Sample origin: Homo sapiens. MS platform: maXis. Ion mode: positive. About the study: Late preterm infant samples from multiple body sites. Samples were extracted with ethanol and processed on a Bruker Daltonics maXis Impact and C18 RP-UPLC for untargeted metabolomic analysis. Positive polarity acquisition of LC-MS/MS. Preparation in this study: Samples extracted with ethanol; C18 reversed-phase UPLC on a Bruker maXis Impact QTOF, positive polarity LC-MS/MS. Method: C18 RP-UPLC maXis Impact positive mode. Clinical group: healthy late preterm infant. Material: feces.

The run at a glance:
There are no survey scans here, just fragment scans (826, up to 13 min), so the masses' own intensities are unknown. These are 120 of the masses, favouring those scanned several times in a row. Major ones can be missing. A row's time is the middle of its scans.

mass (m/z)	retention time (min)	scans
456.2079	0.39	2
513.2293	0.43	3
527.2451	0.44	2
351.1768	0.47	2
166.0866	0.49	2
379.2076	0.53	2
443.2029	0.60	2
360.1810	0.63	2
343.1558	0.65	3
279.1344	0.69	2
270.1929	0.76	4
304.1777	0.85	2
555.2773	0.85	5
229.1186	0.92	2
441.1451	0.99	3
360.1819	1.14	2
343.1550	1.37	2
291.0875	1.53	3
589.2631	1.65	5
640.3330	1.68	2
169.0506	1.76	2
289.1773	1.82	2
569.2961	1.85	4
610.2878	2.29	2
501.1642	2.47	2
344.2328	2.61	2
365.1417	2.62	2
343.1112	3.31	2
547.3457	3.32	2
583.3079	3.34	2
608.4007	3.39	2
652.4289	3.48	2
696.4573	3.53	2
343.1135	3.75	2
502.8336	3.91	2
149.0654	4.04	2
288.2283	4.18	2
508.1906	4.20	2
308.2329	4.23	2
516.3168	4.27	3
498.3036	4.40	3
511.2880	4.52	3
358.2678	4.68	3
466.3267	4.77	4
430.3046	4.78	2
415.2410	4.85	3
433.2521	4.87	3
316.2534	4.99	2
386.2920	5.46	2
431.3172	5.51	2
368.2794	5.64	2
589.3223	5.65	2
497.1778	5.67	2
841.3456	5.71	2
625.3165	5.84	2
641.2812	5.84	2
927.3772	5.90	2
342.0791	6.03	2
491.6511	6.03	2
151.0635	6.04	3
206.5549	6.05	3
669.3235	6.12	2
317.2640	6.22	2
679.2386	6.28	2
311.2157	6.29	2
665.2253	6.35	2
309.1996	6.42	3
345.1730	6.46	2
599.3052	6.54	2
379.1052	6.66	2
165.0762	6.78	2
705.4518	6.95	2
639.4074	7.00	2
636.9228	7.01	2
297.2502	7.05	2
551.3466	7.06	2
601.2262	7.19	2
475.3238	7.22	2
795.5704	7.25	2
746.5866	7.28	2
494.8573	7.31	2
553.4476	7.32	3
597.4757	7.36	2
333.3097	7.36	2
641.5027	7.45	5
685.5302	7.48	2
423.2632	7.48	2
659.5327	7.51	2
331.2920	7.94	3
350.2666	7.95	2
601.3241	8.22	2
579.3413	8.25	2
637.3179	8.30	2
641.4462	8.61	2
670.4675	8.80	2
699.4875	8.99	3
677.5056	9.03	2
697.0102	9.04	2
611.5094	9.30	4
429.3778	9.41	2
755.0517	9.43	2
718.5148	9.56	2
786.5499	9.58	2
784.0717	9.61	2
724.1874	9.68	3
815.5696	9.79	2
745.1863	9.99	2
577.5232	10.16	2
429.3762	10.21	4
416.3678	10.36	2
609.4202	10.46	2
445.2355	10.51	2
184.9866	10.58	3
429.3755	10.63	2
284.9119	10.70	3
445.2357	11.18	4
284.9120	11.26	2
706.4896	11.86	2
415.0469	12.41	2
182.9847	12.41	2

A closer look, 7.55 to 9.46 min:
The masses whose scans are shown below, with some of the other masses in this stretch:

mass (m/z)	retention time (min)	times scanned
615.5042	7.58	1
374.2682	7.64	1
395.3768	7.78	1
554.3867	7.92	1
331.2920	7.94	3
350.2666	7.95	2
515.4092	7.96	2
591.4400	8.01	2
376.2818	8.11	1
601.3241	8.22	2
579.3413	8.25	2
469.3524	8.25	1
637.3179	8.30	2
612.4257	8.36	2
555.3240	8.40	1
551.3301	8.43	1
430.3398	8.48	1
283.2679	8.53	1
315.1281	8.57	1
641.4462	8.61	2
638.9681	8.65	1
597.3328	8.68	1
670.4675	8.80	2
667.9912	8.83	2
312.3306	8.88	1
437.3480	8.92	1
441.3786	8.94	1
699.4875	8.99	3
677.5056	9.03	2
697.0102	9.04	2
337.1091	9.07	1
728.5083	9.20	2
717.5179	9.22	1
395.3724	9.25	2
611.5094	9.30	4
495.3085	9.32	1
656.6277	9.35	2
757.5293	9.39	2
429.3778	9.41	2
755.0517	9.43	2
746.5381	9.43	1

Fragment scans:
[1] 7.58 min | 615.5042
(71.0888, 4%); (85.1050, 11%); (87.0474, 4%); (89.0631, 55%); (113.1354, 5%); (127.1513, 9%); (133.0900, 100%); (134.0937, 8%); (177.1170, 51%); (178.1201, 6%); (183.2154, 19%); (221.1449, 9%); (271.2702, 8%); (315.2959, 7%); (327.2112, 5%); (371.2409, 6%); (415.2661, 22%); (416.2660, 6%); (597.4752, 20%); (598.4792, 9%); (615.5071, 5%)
Ion formula probably C37H68NaO5+. This spectrum alone may not be enough to confirm it. Much of the strong signal is not assigned to this ion.

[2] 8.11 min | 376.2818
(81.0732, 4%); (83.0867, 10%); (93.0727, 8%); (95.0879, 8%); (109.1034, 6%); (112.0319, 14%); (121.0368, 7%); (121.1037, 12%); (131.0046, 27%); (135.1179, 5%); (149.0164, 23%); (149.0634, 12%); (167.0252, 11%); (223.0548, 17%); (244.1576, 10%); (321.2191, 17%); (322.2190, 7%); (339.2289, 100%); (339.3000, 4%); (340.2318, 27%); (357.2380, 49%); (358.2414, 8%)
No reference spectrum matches. No confident formula. By mass alone: 121.1037 C9H13+, 109.1034 C8H13+, 95.0879 C7H11+, 83.0867 C6H11+.

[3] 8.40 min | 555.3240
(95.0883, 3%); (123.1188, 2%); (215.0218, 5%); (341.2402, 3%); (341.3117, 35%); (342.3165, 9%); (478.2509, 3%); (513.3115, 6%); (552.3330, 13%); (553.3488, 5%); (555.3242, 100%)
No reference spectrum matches. No confident formula. Precursor loses C2H2O to 513.3115. By mass alone: 123.1188 C9H15+.

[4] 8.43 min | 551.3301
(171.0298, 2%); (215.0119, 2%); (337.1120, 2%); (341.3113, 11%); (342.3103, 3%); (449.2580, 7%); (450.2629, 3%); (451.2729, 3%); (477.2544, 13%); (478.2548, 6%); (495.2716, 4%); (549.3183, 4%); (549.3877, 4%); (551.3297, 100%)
Ion C33H44FN2O4+, likely [M+H]+ of C33H43FN2O4; structure open. This scan alone may not settle the call.
Peaks:
- 477.2544: C29H34FN2O3+
- 495.2716: C29H36FN2O4+
- 551.3297: C33H44FN2O4+ precursor
Chance of each structure for C33H43FN2O4 [M+H]+:
- Cc1nc2c(cc(C3CCC(C)(C)CC3)n2C)c(-c2cc(F)c3c(c2C)CCCO3)c1C(OC(C)(C)C)C(=O)O: 0.27
- other: 0.73

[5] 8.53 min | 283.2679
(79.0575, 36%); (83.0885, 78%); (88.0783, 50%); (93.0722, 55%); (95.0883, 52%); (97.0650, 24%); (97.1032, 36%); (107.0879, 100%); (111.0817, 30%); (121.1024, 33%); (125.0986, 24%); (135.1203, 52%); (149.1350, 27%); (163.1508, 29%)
Ion C18H35O2+, likely [M+H]+ of C18H34O2; structure open.
Peaks:
- 93.0722: C7H9+
- 97.0650: C6H9O+
- 97.1032: C7H13+
- 107.0879: C8H11+
- 111.0817: C7H11O+
- 121.1024: C9H13+
- 125.0986: C8H13O+
- 149.1350: C11H17+

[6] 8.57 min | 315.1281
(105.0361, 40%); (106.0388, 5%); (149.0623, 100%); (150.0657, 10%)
Likely Diethylene glycol dibenzoate, O=C(OCCOCCOC(=O)c1ccccc1)c1ccccc1 or a close isomer (C18H18O5, [M+H]+).
Peaks:
- 149.0623: C9H9O2+
Chance of each structure for C18H18O5 [M+H]+:
- Diethylene glycol dibenzoate, O=C(OCCOCCOC(=O)c1ccccc1)c1ccccc1: 0.45
- other: 0.55

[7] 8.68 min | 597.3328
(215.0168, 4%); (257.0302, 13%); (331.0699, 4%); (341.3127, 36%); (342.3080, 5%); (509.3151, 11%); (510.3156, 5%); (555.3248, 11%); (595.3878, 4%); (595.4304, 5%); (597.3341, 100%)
Ion C29H50NaO11+, likely [M+Na]+ of C29H50O11; structure open.

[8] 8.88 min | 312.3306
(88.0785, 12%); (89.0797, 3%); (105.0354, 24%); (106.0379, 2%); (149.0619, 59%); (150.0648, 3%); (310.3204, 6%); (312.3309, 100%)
Ion formula probably C20H42NO+. This scan alone may not settle the call.

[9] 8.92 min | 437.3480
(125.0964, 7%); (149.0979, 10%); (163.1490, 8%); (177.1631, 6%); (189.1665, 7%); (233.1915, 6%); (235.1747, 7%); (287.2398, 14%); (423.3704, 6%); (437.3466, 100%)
Ion formula C30H45O2+; adduct and structure open. Class: Prenol lipids. This scan alone may not settle the call.
Peaks:
- 125.0964: C8H13O+
- 149.0979: C10H13O+
- 163.1490: C12H19+
- 177.1631: C13H21+
- 189.1665: C14H21+
- 233.1915: C16H25O+
- 287.2398: C20H31O+
- 437.3466: C30H45O2+ precursor
Chance of each structure for C30H44O2 [M+H]+:
- CC1CCC2(C)CCC3(C)C(=CC(=O)C4C5(C)C=CC(=O)C(C)(C)C5CCC43C)C2C1C (in silico): 0.08
- CC1(C)CCC2(C)CCC3(C)C(=CC(=O)C4C5(C)C=CC(=O)C(C)(C)C5CCC43C)C2C1 (in silico): 0.07
- CC1(C)CCC2(C)CCC3(C)C(C(=O)C=C4C5(C)C=CC(=O)C(C)(C)C5CCC43C)C2C1: 0.03
- other: 0.82

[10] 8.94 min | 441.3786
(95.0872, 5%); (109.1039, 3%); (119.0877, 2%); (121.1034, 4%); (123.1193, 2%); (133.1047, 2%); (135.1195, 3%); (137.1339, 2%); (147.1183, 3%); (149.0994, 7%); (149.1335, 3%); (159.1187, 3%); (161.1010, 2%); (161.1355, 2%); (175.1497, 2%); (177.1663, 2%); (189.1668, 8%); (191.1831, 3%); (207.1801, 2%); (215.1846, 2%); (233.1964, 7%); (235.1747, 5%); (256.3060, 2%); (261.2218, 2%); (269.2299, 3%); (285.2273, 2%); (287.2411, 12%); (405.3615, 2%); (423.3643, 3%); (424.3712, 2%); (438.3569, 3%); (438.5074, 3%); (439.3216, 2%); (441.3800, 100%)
[M+H]+ of C30H48O2; a weak lead is 11-oxo-alpha-amyrin, CC1CCC2(C)CCC3(C)C(=CC(=O)C4C5(C)CCC(O)C(C)(C)C5CCC43C)C2C1C or something close to it. Class: Prenol lipids.
Peaks:
- 95.0872: C7H11+
- 119.0877: C9H11+
- 121.1034: C9H13+
- 123.1193: C9H15+
- 137.1339: C10H17+
- 147.1183: C11H15+
- 149.1335: C11H17+
- 159.1187: C12H15+
- 175.1497: C13H19+
- 177.1663: C13H21+
- 189.1668: C14H21+
- 261.2218: C18H29O+
- 269.2299: C20H29+
- 287.2411: C20H31O+
- 423.3643: C30H47O+
- 441.3800: C30H49O2+ precursor
Chance of each structure for C30H48O2 [M+H]+:
- 11-oxo-alpha-amyrin, CC1CCC2(C)CCC3(C)C(=CC(=O)C4C5(C)CCC(O)C(C)(C)C5CCC43C)C2C1C: 0.09
- 11-oxo-beta-amyrin, CC1(C)CCC2(C)CCC3(C)C(=CC(=O)C4C5(C)CCC(O)C(C)(C)C5CCC43C)C2C1: 0.07
- other: 0.84

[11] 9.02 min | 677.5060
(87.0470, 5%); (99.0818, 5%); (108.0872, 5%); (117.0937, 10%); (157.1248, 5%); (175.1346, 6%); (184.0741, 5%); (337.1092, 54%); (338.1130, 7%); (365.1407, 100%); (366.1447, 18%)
Ion formula probably C37H70N2NaO7+. This scan alone may not settle the call.

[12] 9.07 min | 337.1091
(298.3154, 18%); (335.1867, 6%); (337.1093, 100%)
Ion formula probably C18H18NaO5+. This scan alone may not settle the call.

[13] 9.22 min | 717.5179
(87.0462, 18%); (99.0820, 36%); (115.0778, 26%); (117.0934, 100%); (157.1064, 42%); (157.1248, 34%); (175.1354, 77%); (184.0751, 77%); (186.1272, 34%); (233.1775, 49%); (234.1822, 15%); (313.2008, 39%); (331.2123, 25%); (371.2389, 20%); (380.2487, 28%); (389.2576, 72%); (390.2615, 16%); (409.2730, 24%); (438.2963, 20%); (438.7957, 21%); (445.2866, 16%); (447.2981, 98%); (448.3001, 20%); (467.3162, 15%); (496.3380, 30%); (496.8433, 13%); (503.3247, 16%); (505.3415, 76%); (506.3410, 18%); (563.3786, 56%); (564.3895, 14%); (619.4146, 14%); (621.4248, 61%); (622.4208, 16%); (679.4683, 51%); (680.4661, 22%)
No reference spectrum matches. No confident formula. By mass alone: 157.1248 C9H17O2+, 117.0934 C6H13O2+, 115.0778 C6H11O2+, 87.0462 C4H7O2+.

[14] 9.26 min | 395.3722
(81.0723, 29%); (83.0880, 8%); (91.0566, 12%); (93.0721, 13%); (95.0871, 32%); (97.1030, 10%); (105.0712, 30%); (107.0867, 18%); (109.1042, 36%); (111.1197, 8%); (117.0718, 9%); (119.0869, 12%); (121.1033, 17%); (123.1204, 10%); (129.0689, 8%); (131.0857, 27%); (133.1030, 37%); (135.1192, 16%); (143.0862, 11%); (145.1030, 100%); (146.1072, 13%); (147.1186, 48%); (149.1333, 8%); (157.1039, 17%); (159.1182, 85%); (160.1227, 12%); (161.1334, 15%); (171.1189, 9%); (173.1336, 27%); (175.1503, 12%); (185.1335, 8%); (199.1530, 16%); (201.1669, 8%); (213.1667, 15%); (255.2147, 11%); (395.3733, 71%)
Ion formula probably C29H47+. Class: Steroids and steroid derivatives. This scan alone may not settle the call.
Peaks:
- 93.0721: C7H9+
- 95.0871: C7H11+
- 97.1030: C7H13+
- 105.0712: C8H9+
- 107.0867: C8H11+
- 117.0718: C9H9+
- 119.0869: C9H11+
- 121.1033: C9H13+
- 129.0689: C10H9+
- 131.0857: C10H11+
- 133.1030: C10H13+
- 135.1192: C10H15+
- 143.0862: C11H11+
- 145.1030: C11H13+
- 147.1186: C11H15+
- 149.1333: C11H17+
- 157.1039: C12H13+
- 159.1182: C12H15+
- 161.1334: C12H17+
- 171.1189: C13H15+
- 173.1336: C13H17+
- 175.1503: C13H19+
- 185.1335: C14H17+
- 201.1669: C15H21+
- 213.1667: C16H21+
- 255.2147: C19H27+
- 395.3733: C29H47+ precursor
Chance of each structure:
- Ikshusterol, CCC(CCC(C)C1CCC2C3C(O)C=C4CC(O)CCC4(C)C3CCC12C)C(C)C as [M+H-2H2O]+: 0.13
- Stigmast-4-ene-3,6-diol, CCC(CCC(C)C1CCC2C3CC(O)C4=CC(O)CCC4(C)C3CCC12C)C(C)C as [M+H-2H2O]+: 0.03
- CCC(CCC(C)C1CCC2C3C=CC4=CC=CCC4(C)C3CCC12C)C(C)C as [M+H]+: 0.03
- other: 0.81

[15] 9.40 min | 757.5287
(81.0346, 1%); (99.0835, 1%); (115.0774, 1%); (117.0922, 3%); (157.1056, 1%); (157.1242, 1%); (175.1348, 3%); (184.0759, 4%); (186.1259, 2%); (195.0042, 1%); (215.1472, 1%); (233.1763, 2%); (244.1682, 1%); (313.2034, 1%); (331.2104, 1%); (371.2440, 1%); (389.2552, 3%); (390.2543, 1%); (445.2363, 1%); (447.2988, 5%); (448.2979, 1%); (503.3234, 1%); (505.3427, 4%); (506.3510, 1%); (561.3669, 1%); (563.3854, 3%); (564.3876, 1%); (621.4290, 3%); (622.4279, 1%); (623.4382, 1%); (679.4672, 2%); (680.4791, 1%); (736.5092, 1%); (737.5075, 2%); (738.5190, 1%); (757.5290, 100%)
Ion formula probably C42H75N2NaO6P+. This ion alone may not settle the call.
Peaks:
- 81.0346: C5H5O+
- 115.0774: C6H11O2+
- 117.0922: C6H13O2+
- 157.1242: C9H17O2+
- 186.1259: C11H17NNa+
- 757.5290: C42H75N2NaO6P+ precursor

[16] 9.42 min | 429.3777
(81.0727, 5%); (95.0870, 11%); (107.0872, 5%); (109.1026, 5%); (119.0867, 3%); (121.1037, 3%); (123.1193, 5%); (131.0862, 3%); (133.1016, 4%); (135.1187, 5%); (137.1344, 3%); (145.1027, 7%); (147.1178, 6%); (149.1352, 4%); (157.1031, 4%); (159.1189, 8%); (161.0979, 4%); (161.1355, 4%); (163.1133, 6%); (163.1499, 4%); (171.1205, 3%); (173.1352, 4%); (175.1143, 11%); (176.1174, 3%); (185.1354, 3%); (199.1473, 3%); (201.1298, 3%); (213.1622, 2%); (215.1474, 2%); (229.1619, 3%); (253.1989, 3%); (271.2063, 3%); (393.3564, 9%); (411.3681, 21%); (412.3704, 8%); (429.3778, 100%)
[M+H]+ of C29H48O2; a weak lead is CCC(CCC(C)C1CCC2C3C(=O)C=C4CC(O)CCC4(C)C3CCC12C)C(C)C or something close to it. Class: Steroids and steroid derivatives.
Peaks:
- 95.0870: C7H11+
- 107.0872: C8H11+
- 109.1026: C8H13+
- 119.0867: C9H11+
- 123.1193: C9H15+
- 131.0862: C10H11+
- 133.1016: C10H13+
- 135.1187: C10H15+
- 137.1344: C10H17+
- 145.1027: C11H13+
- 147.1178: C11H15+
- 157.1031: C12H13+
- 159.1189: C12H15+
- 161.0979: C11H13O+
- 163.1133: C11H15O+
- 163.1499: C12H19+
- 173.1352: C13H17+
- 175.1143: C12H15O+
- 185.1354: C14H17+
- 199.1473: C15H19+
- 201.1298: C14H17O+
- 229.1619: C16H21O+
- 271.2063: C19H27O+
- 393.3564: C29H45+
- 411.3681: C29H47O+
- 429.3778: C29H49O2+ precursor
Chance of each structure for C29H48O2 [M+H]+:
- CCC(CCC(C)C1CCC2C3C(=O)C=C4CC(O)CCC4(C)C3CCC12C)C(C)C: 0.35
- CCC(CCC(C)C1CCC2C3C(C=O)=C4CC(O)CCC4(C)C3CCC12C)C(C)C: 0.07
- Stigmastane-3,6-dione, CCC(CCC(C)C1CCC2C3CC(=O)C4CC(=O)CCC4(C)C3CCC12C)C(C)C: 0.05
- other: 0.53

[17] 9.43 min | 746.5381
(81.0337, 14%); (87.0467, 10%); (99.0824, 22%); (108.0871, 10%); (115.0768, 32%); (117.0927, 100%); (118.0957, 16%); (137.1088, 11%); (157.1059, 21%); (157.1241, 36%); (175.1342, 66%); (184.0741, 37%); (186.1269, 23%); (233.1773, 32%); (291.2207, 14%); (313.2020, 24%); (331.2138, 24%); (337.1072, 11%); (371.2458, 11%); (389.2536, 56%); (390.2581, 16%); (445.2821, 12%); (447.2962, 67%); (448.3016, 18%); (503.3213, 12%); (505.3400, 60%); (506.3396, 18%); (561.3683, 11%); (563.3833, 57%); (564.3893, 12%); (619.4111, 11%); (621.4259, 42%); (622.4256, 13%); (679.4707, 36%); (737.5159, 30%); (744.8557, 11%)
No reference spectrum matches. Formula candidates: C40H76NO11+, score 0.09. By mass alone: 137.1088 C8H13N2+.

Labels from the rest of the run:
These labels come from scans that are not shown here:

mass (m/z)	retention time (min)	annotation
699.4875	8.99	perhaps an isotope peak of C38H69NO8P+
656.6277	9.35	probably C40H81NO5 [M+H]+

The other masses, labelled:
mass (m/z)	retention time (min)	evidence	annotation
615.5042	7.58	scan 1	tentatively C37H68NaO5+ (the spectrum may be mixed)
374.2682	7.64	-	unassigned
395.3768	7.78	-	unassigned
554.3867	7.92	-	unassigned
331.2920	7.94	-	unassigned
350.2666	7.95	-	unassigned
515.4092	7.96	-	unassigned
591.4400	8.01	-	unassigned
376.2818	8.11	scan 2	unassigned
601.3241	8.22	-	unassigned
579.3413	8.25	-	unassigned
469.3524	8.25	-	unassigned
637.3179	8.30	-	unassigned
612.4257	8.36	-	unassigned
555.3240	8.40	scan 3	unassigned
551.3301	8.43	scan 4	probably C33H43FN2O4 [M+H]+
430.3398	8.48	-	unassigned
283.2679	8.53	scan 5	probably C18H34O2 [M+H]+
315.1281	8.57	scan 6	likely Diethylene glycol dibenzoate or an isomer, C18H18O5 [M+H]+, usually a lab contaminant
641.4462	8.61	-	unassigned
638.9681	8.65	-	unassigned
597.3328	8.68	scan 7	probably C29H50O11 [M+Na]+
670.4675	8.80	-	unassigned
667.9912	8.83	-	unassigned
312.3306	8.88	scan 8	tentatively C20H42NO+
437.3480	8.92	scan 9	probably C30H45O2+
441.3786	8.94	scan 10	tentatively 11-oxo-alpha-amyrin or an isomer, C30H48O2 [M+H]+
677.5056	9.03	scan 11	tentatively C37H70N2NaO7+
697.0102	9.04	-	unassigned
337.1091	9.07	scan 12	tentatively C18H18NaO5+
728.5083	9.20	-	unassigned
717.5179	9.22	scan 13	unassigned
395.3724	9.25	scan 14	tentatively C29H47+
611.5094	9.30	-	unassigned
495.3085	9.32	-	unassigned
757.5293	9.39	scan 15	tentatively C42H75N2NaO6P+
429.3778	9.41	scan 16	tentatively CCC(CCC(C)C1CCC2C3C(=O)C=C4CC(O)CCC4(C)C3CCC12C)C(C)C or an isomer, C29H48O2 [M+H]+
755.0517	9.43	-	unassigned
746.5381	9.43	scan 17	unassigned